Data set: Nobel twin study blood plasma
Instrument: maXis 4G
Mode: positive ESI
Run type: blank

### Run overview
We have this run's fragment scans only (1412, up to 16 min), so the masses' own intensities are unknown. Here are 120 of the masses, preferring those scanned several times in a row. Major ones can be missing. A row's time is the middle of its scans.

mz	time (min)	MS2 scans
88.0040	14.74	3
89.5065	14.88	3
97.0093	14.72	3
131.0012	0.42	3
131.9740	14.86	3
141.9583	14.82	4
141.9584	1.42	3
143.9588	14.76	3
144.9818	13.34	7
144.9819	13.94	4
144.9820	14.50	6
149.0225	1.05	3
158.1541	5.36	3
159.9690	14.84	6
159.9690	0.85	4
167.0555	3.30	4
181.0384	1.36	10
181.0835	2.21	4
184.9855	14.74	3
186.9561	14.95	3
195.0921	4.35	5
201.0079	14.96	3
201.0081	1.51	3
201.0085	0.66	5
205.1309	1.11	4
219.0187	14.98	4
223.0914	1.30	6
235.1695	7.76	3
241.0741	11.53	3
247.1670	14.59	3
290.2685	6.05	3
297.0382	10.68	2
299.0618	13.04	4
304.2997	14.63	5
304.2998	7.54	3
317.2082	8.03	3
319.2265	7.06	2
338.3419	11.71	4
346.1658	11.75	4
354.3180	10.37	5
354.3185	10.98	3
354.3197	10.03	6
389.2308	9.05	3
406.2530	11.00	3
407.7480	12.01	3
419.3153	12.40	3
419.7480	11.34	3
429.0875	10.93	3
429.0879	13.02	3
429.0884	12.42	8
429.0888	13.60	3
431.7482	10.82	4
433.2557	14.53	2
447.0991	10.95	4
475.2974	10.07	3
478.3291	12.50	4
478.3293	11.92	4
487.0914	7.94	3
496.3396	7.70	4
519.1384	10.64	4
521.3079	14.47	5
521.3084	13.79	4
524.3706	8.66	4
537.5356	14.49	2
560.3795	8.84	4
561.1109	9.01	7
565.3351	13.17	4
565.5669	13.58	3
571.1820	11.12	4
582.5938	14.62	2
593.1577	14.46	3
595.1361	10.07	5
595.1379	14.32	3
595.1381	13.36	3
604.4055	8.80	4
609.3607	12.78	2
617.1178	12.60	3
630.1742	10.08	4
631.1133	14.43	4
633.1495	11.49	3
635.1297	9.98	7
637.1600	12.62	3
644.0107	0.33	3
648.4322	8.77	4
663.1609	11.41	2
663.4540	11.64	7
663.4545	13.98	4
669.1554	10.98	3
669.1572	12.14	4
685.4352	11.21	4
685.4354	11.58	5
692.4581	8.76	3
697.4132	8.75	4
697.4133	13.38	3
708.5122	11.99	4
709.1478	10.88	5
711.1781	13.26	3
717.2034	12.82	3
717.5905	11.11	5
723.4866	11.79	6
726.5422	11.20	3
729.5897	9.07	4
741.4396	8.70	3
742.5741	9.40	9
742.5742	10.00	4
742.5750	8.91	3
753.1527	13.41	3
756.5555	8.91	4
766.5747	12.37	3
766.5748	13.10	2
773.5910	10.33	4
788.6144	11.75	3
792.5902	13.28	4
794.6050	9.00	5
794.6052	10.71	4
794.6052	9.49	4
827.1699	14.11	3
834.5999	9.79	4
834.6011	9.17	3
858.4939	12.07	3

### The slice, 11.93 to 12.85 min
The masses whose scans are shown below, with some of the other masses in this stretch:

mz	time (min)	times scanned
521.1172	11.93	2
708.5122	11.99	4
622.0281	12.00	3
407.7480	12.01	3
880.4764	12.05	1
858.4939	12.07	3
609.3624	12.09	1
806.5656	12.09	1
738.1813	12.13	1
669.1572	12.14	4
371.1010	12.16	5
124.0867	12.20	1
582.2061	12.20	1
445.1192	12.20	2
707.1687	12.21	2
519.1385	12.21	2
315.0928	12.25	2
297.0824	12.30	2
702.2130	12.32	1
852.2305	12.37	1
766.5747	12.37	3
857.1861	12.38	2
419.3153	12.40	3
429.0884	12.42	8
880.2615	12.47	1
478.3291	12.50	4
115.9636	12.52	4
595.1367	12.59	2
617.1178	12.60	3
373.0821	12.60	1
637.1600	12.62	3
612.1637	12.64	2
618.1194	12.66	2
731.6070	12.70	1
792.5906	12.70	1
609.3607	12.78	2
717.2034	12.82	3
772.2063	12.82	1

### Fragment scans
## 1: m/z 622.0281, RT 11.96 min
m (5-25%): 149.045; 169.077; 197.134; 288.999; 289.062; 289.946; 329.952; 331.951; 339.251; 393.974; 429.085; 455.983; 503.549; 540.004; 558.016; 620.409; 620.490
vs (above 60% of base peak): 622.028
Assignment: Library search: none. Formula: undetermined.

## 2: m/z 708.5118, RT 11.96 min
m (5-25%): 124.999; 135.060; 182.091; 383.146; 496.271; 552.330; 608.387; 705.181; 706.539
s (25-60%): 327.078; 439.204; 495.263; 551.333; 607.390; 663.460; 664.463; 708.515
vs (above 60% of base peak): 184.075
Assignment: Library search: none. Formula: undetermined.

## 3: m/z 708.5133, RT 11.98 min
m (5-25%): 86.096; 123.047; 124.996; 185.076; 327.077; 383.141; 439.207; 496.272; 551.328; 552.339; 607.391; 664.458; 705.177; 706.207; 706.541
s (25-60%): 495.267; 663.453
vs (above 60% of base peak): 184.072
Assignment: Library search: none. Formula: undetermined. Precursor loses C2H7N to 663.453.

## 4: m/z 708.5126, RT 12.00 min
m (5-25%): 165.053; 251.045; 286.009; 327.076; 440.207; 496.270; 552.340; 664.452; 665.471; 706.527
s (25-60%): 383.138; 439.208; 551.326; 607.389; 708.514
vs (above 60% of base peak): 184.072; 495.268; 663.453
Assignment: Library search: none. Formula: undetermined. Precursor loses C2H7N to 663.453.

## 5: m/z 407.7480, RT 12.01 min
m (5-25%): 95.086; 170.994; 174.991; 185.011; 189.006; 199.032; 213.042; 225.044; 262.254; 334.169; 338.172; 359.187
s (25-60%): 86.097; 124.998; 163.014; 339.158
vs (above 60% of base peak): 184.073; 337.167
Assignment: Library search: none. Formula: undetermined.

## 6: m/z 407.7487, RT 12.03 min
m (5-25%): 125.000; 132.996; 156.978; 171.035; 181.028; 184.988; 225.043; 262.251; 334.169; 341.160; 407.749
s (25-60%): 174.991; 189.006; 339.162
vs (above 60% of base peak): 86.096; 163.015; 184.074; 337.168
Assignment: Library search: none. Formula: undetermined.

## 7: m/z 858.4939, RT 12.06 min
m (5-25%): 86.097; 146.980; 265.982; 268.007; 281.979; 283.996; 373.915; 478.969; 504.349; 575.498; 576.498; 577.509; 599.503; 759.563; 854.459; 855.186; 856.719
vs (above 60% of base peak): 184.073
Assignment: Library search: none. Formula: undetermined.

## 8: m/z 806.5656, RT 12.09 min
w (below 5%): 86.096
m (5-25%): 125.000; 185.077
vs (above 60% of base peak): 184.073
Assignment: Lipid PC 38:6 (C46H80NO8P, [M+H]+); chains and positions are not fixed.
Fragment ions: 184.073: C5H15NO4P+ | 125.000: C2H6O4P+

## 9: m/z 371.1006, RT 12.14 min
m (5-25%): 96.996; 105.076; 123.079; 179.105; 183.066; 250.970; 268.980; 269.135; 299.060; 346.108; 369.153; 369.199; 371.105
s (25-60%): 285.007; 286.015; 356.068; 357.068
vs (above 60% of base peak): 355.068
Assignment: Likely siloxane background ion. This scan alone may not settle the call.

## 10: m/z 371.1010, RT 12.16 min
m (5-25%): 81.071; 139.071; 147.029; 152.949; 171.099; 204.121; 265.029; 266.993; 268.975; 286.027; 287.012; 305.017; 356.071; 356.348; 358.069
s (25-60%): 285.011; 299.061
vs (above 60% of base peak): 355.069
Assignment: Likely siloxane background ion. This scan alone may not settle the call.

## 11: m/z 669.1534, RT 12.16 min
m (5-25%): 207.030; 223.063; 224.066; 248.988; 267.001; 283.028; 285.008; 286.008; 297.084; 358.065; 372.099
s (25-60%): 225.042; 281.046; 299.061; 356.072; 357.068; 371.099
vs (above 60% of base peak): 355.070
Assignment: Likely siloxane background ion. This scan alone may not settle the call.

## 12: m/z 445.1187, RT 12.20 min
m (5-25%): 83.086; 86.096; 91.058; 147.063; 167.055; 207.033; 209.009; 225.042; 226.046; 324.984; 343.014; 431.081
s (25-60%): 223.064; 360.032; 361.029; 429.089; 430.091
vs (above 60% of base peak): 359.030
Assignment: Likely siloxane background ion.

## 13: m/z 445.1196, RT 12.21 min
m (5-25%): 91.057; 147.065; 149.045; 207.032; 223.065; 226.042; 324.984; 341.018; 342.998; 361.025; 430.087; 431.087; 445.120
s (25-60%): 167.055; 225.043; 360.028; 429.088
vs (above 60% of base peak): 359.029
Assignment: Likely siloxane background ion.

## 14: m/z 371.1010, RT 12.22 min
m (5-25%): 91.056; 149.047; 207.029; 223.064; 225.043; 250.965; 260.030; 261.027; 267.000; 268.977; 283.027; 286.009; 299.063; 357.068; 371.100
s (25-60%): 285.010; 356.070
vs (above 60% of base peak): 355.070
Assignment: Likely siloxane background ion.

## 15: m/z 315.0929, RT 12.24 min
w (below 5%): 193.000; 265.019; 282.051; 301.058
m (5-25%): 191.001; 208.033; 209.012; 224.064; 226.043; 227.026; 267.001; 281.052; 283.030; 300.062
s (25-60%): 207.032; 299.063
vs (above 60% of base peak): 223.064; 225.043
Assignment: Likely siloxane background ion.

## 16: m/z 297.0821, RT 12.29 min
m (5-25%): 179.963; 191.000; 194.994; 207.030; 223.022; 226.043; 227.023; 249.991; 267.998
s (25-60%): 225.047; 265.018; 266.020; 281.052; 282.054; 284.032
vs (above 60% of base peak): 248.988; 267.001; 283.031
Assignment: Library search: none. Formula: undetermined.

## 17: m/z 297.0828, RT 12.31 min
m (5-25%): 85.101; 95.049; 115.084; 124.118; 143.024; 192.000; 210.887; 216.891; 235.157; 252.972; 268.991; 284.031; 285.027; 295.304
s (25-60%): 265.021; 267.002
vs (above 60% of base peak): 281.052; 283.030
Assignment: Tentative composition C12H13F3N2NaO2+. Much of the strong signal is not assigned to this ion.

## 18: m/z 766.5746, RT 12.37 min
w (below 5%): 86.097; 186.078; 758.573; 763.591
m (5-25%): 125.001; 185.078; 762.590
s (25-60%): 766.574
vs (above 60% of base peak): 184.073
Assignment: Level 3: PC O-36:5 | C44H80NO7P | [M+H]+.
Fragment ions: 766.574: precursor | 184.073: C5H15NO4P+ | 125.001: C2H6O4P+

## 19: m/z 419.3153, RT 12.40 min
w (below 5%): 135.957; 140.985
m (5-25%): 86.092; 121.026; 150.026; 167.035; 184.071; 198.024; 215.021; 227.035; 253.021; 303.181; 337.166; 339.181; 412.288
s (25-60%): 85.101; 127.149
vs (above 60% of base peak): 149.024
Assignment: Ion C26H43O4+, likely [M+H]+ of C26H42O4; structure open. Class: Benzene and substituted derivatives.
Fragment ions: 149.024: C8H5O3+ | 127.149: C9H19+ | 85.101: C6H13+

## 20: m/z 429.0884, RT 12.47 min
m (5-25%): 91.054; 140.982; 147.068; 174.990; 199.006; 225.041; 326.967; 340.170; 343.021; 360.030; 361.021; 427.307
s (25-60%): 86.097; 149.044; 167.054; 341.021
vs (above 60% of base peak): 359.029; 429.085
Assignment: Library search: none. Formula: undetermined.

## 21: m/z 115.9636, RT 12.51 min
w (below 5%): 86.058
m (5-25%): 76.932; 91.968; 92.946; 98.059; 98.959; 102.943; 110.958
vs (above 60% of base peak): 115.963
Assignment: Likely inorganic or metal-containing ion.

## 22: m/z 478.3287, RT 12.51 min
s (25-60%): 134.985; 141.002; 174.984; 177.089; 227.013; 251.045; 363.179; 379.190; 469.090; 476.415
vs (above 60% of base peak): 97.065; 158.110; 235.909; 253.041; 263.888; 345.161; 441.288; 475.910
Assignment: Tentative composition C24H49NO6P+. This scan alone may not settle the call.

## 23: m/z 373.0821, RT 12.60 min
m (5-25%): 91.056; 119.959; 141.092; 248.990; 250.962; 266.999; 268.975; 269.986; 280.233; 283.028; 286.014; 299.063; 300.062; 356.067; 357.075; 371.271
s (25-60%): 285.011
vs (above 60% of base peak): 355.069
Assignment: Likely siloxane background ion. This scan alone may not settle the call.

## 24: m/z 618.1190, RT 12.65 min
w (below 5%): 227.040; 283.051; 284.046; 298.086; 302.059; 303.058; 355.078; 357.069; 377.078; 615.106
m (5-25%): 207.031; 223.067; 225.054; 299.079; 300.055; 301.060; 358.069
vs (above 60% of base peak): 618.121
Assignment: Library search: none. Formula: undetermined.

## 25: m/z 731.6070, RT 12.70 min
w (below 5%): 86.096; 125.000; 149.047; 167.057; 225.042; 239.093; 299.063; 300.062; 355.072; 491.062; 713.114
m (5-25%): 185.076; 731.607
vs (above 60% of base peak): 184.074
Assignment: Level 3: SM 36:1;O2 | C41H83N2O6P | [M+H]+.
Fragment ions: 731.607: precursor | 184.074: C5H15NO4P+

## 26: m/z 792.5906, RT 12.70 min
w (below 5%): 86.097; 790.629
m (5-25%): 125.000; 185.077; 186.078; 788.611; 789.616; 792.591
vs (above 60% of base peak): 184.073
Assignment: Lipid: PC O-38:6 (C46H82NO7P, [M+H]+).
Fragment ions: 792.591: precursor | 184.073: C5H15NO4P+ | 125.000: C2H6O4P+

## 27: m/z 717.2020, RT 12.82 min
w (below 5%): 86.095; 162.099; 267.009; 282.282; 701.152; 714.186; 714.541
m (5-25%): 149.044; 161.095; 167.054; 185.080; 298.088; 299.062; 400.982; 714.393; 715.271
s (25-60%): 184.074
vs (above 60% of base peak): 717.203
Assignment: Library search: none. Formula: undetermined.

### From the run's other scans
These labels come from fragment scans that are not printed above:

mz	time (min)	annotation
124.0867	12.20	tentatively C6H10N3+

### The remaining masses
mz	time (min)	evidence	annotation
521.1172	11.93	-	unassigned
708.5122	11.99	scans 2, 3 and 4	unassigned
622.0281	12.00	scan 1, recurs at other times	unassigned (perhaps background, or a peak's tail)
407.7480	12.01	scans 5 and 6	unassigned
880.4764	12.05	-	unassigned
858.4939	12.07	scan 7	unassigned
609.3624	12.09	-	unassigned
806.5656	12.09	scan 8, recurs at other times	PC 38:6, C46H80NO8P [M+H]+ (perhaps background, or a peak's tail)
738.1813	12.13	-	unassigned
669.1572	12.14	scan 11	probably a siloxane background ion
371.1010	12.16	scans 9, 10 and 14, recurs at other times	probably a siloxane background ion (perhaps background, or a peak's tail)
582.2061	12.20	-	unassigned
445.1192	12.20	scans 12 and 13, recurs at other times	probably a siloxane background ion (perhaps background, or a peak's tail)
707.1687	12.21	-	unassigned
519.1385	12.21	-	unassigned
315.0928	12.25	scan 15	probably a siloxane background ion
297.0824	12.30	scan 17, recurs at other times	tentatively C12H13F3N2NaO2+ (the spectrum may be mixed) (perhaps background, or a peak's tail)
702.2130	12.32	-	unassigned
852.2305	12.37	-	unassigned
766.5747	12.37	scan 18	PC O-36:5, C44H80NO7P [M+H]+
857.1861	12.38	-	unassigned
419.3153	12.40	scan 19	probably C26H42O4 [M+H]+
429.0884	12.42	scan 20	unassigned
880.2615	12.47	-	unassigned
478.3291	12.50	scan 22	tentatively C24H49NO6P+
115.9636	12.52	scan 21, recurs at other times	probably an inorganic or metal-containing ion (perhaps background, or a peak's tail)
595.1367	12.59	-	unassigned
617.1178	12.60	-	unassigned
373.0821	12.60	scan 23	probably a siloxane background ion
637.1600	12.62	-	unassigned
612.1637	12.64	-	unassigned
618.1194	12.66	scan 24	unassigned
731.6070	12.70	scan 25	SM 36:1;O2, C41H83N2O6P [M+H]+
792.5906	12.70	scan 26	PC O-38:6, C46H82NO7P [M+H]+
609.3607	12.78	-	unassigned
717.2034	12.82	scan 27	unassigned
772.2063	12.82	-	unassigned